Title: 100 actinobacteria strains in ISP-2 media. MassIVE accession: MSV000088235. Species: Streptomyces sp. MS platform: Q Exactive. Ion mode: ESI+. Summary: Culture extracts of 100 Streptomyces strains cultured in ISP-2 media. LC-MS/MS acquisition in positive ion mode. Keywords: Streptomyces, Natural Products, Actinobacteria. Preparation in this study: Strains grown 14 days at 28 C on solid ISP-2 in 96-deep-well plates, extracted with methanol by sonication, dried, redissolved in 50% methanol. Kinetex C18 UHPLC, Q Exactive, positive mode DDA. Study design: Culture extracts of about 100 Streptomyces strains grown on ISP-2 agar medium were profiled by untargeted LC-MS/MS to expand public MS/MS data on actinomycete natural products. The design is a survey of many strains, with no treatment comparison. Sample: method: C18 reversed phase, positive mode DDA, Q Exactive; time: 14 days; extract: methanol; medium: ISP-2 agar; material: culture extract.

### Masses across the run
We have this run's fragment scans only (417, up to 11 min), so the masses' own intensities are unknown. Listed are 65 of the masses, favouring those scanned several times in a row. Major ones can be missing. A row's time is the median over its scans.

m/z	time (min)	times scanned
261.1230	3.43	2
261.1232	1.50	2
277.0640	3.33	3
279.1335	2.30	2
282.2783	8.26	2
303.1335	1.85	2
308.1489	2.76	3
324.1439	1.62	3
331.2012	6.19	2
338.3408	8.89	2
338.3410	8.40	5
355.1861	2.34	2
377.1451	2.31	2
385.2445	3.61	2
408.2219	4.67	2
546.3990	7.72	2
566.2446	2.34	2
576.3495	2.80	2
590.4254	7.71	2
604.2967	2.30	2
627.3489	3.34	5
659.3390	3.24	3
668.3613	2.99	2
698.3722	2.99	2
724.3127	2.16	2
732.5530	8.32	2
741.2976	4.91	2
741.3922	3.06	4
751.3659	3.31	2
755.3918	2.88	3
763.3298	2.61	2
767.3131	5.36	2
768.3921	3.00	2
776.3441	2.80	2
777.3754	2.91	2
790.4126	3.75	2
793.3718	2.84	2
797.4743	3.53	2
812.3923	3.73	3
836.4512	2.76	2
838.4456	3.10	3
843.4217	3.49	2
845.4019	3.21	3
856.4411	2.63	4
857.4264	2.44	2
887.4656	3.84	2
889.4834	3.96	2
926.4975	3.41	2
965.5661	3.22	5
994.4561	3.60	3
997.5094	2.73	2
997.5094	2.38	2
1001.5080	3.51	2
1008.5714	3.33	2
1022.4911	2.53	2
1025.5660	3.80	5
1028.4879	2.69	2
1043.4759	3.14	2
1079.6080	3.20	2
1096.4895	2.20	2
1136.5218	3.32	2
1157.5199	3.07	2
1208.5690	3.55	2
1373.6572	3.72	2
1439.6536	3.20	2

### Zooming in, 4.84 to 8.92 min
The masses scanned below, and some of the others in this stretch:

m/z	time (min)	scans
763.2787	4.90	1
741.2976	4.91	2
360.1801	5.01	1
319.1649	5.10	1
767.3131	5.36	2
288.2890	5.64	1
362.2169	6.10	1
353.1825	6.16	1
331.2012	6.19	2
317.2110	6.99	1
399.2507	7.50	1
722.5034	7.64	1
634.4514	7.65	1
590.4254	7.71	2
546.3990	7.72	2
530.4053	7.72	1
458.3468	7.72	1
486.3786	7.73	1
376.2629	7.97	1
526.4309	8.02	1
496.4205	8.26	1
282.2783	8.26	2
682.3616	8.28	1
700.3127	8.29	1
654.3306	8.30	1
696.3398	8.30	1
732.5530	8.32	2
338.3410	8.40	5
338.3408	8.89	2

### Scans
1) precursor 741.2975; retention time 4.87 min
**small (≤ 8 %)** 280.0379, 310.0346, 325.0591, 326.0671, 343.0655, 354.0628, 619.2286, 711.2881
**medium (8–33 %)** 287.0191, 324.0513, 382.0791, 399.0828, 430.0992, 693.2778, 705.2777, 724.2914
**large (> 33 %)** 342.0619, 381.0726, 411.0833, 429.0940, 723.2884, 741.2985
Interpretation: Neutral losses: H2O to 723.2884, 2 H2O to 705.2777. Formula candidates: C36H45N4O13+, score 0.19. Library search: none.

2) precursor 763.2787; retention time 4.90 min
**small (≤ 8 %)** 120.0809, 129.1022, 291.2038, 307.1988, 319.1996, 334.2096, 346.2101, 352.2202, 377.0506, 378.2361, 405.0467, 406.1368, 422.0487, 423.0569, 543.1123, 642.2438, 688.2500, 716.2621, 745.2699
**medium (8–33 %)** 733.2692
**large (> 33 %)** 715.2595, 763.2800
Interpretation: Neutral losses: H2O to 745.2699, CH2O to 733.2692. Low-mass fragments fit 120.0809 C8H10N+. No confident formula. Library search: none.

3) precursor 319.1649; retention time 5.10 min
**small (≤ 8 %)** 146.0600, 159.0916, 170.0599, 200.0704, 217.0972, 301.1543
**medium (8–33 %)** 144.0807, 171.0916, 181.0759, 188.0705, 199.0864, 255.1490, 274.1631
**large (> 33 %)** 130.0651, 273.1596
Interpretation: [M+H]+ of C17H22N2O4; a weak lead is 2-[(2-butoxyacetyl)amino]-3-(1H-indol-3-yl)propanoic acid, CCCCOCC(=O)NC(Cc1c[nH]c2ccccc12)C(=O)O or something close to it. Confidence 0.52. Likely class: Carboxylic acids and derivatives.
Peaks: 130.0651 = C9H8N+; 144.0807 = C10H10N+; 146.0600 = C9H8NO+; 159.0916 = C10H11N2+; 170.0599 = C11H8NO+; 171.0916 = C11H11N2+; 188.0705 = C11H10NO2+; 199.0864 = C12H11N2O+; 200.0704 = C12H10NO2+; 217.0972 = C12H13N2O2+; 255.1490 = C16H19N2O+ (loss of CH2O2 + H2O); 273.1596 = C16H21N2O2+ (loss of CH2O2); 301.1543 = C17H21N2O3+ (loss of H2O)
Ranked candidates for C17H22N2O4 [M+H]+: 2-[(2-butoxyacetyl)amino]-3-(1H-indol-3-yl)propanoic acid, CCCCOCC(=O)NC(Cc1c[nH]c2ccccc12)C(=O)O, p=0.18; other, p=0.82

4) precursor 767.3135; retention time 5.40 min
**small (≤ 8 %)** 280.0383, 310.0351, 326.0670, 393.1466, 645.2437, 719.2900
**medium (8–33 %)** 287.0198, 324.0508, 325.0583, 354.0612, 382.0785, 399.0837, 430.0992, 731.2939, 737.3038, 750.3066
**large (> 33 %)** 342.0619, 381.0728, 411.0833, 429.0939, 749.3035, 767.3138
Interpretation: Neutral losses: H2O to 749.3035, CH2O to 737.3038. No confident formula. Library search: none.

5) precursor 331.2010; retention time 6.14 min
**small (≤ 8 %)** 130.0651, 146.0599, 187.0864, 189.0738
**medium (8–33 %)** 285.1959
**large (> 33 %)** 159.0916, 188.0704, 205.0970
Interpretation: [M+H]+, C19H26N2O3, CCCCCCCC(=O)NC(Cc1c[nH]c2ccccc12)C(=O)O, Trp-C8:0 [level 2].
Peaks: 130.0651 = C9H8N+ indolylmethyl (quinolinium); 146.0599 = C9H8NO+; 159.0916 = C10H11N2+ tryptophan immonium; 187.0864 = C11H11N2O+; 188.0704 = C11H10NO2+ (*C(Cc1c[nH]c2ccccc12)C(=O)O); 205.0970 = C11H13N2O2+ (*NC(Cc1c[nH]c2ccccc12)C(=O)O); 285.1959 = C18H25N2O+ (loss of CH2O2)

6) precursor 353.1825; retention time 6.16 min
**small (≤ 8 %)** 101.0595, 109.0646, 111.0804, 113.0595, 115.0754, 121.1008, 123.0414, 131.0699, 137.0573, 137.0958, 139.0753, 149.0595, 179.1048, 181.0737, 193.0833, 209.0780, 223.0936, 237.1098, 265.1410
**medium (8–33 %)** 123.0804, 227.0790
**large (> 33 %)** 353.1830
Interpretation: Elutes with scan 5, and together they fit one molecule, C19H26N2O3, as [M+H]+ there and [M+Na]+ here. Likely Trp-C8:0, CCCCCCCC(=O)NC(Cc1c[nH]c2ccccc12)C(=O)O (C19H26N2O3, [M+Na]+). Another ion of the same compound would help confirm this. Confidence 0.81.
Peaks: 101.0595 = C5H9O2+; 109.0646 = C7H9O+; 111.0804 = C7H11O+; 113.0595 = C6H9O2+; 115.0754 = C6H11O2+; 121.1008 = C9H13+; 123.0414 = C5H8NaO2+; 123.0804 = C8H11O+; 131.0699 = C6H11O3+; 137.0573 = C6H10NaO2+; 137.0958 = C9H13O+; 139.0753 = C8H11O2+; 149.0595 = C9H9O2+; 179.1048 = C9H16NaO2+; 181.0737 = C10H10N2Na+; 193.0833 = C9H14NaO3+; 227.0790 = C11H12N2NaO2+; 353.1830 = C19H26N2NaO3+ precursor

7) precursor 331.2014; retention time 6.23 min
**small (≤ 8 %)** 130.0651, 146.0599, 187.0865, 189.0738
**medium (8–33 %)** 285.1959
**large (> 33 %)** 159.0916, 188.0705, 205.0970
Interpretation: C19H26N2O3, seen as [M+H]+. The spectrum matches Trp-C8:0, CCCCCCCC(=O)NC(Cc1c[nH]c2ccccc12)C(=O)O (MSI level 2).
Peaks: 130.0651 = C9H8N+ indolylmethyl (quinolinium); 146.0599 = C9H8NO+; 159.0916 = C10H11N2+ tryptophan immonium; 187.0865 = C11H11N2O+; 188.0705 = C11H10NO2+ (*C(Cc1c[nH]c2ccccc12)C(=O)O); 205.0970 = C11H13N2O2+ (*NC(Cc1c[nH]c2ccccc12)C(=O)O); 285.1959 = C18H25N2O+ (loss of CH2O2)

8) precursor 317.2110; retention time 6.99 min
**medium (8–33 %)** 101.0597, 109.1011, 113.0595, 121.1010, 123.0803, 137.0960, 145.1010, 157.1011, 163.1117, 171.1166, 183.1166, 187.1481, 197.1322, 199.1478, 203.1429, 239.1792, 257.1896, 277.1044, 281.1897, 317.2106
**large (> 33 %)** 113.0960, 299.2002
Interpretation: Ion formula C20H29O3+; adduct and structure open. Confidence 1.00.
Peaks: 101.0597 = C5H9O2+; 109.1011 = C8H13+; 113.0595 = C6H9O2+; 113.0960 = C7H13O+; 121.1010 = C9H13+; 123.0803 = C8H11O+; 137.0960 = C9H13O+; 145.1010 = C11H13+; 157.1011 = C12H13+; 163.1117 = C11H15O+; 171.1166 = C13H15+; 183.1166 = C14H15+; 187.1481 = C14H19+; 197.1322 = C15H17+; 199.1478 = C15H19+; 203.1429 = C14H19O+; 239.1792 = C18H23+ (loss of C2H6O3); 257.1896 = C18H25O+ (loss of C2H4O2); 281.1897 = C20H25O+ (loss of 2 H2O); 299.2002 = C20H27O2+ (loss of H2O); 317.2106 = C20H29O3+ precursor

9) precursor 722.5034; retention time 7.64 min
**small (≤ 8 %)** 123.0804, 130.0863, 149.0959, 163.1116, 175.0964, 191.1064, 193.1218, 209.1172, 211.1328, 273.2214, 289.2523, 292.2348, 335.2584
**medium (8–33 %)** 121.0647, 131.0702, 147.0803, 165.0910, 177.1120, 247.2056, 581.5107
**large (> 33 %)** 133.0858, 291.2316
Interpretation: Ion formula C37H72NO12+; adduct and structure open. Confidence 0.99. Likely class: Phenol ethers.
Peaks: 121.0647 = C8H9O+; 123.0804 = C8H11O+; 131.0702 = C6H11O3+; 133.0858 = C6H13O3+; 147.0803 = C10H11O+; 149.0959 = C10H13O+; 165.0910 = C10H13O2+; 175.0964 = C8H15O4+; 177.1120 = C8H17O4+; 191.1064 = C12H15O2+; 193.1218 = C12H17O2+; 209.1172 = C12H17O3+; 211.1328 = C12H19O3+; 247.2056 = C17H27O+; 273.2214 = C19H29O+; 289.2523 = C20H33O+; 291.2316 = C19H31O2+; 335.2584 = C21H35O3+

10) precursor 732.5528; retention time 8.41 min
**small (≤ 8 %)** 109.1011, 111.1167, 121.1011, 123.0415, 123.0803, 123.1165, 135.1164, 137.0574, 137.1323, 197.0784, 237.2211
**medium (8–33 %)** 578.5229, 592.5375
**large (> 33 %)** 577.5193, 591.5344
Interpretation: Lipid: PE 35:1 (C40H78NO8P, [M+H]+).
Peaks: 109.1011 = C8H13+; 111.1167 = C8H15+; 121.1011 = C9H13+; 123.0803 = C8H11O+; 123.1165 = C9H15+; 135.1164 = C10H15+; 237.2211 = C16H29O+; 577.5193 = C37H69O4+; 591.5344 = C38H71O4+

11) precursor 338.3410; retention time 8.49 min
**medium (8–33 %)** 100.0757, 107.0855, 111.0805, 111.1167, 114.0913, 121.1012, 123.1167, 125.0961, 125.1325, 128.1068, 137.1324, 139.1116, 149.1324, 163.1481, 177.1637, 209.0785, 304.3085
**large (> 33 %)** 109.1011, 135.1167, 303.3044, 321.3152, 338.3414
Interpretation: Level 3: C22H43NO | [M+H]+ | FA 22:1 amide or isomer.
Peaks: 109.1011 = C8H13+; 111.1167 = C8H15+; 114.0913 = C6H12NO+; 121.1012 = C9H13+; 123.1167 = C9H15+; 125.1325 = C9H17+; 128.1068 = C7H14NO+; 135.1167 = C10H15+; 137.1324 = C10H17+; 139.1116 = C9H15O+; 149.1324 = C11H17+; 163.1481 = C12H19+; 177.1637 = C13H21+; 303.3044 = C22H39+ (loss of H2O + NH3); 321.3152 = C22H41O+ (loss of NH3); 338.3414 = C22H44NO+ precursor

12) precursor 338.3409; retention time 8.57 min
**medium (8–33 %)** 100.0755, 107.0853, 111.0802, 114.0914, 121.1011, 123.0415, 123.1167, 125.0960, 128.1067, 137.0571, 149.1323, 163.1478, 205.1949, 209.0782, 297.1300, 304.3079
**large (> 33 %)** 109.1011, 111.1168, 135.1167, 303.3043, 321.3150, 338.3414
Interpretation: C22H43NO, [M+H]+: FA 22:1 amide or an isomer (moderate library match). The chain is known only by its carbons and double bonds.
Peaks: 109.1011 = C8H13+; 111.1168 = C8H15+; 114.0914 = C6H12NO+; 121.1011 = C9H13+; 123.1167 = C9H15+; 128.1067 = C7H14NO+; 135.1167 = C10H15+; 149.1323 = C11H17+; 163.1478 = C12H19+; 303.3043 = C22H39+ (loss of H2O + NH3); 321.3150 = C22H41O+ (loss of NH3); 338.3414 = C22H44NO+ precursor

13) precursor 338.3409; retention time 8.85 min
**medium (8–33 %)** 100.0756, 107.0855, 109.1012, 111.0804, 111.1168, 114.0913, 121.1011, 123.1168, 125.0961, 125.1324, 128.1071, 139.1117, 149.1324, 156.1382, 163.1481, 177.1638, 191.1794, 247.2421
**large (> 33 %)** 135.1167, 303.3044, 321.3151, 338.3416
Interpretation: [M+H]+ of FA 22:1 amide, C22H43NO; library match, given at the level the spectrum supports.
Peaks: 109.1012 = C8H13+; 111.1168 = C8H15+; 114.0913 = C6H12NO+; 121.1011 = C9H13+; 123.1168 = C9H15+; 125.1324 = C9H17+; 128.1071 = C7H14NO+; 135.1167 = C10H15+; 139.1117 = C9H15O+; 149.1324 = C11H17+; 156.1382 = C9H18NO+; 163.1481 = C12H19+; 177.1638 = C13H21+; 303.3044 = C22H39+ (loss of H2O + NH3); 321.3151 = C22H41O+ (loss of NH3); 338.3416 = C22H44NO+ precursor

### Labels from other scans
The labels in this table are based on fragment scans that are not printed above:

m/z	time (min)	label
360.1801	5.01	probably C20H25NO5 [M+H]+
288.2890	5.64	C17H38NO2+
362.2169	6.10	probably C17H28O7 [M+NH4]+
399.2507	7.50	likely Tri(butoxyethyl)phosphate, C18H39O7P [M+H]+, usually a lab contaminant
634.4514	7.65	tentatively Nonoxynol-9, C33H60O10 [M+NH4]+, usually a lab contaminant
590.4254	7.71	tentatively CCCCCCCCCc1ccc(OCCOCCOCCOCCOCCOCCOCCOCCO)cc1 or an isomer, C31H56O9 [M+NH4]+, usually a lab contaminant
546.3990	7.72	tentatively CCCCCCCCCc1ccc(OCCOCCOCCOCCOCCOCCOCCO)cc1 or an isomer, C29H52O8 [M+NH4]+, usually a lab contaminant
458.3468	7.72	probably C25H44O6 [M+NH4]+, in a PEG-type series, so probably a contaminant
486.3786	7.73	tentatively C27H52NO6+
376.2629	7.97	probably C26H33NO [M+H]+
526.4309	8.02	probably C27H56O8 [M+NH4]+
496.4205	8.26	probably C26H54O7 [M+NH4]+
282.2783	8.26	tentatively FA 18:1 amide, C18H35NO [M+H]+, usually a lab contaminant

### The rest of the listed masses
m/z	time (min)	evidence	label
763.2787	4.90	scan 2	no label
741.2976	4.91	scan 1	no label
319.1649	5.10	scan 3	tentatively 2-[(2-butoxyacetyl)amino]-3-(1H-indol-3-yl)propanoic acid or an isomer, C17H22N2O4 [M+H]+
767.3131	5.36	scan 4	no label
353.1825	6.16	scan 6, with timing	probably [M+Na]+ of the molecule that gives 331.2012 (putatively Trp-C8:0)
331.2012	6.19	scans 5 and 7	putatively Trp-C8:0, C19H26N2O3 [M+H]+
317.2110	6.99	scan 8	C20H29O3+
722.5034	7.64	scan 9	C37H72NO12+, in a PEG-type series, so probably a contaminant
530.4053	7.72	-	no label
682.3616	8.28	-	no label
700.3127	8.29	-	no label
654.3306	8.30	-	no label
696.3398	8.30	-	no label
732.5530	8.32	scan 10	PE 35:1, C40H78NO8P [M+H]+
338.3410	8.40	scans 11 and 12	tentatively FA 22:1 amide or an isomer, C22H43NO [M+H]+, usually a lab contaminant
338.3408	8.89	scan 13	putatively FA 22:1 amide, C22H43NO [M+H]+, usually a lab contaminant

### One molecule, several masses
- At 6.19 min, 2 masses probably come from one molecule, putatively Trp-C8:0 (C19H26N2O3): 331.2012 [M+H]+ and 353.1825 [M+Na]+.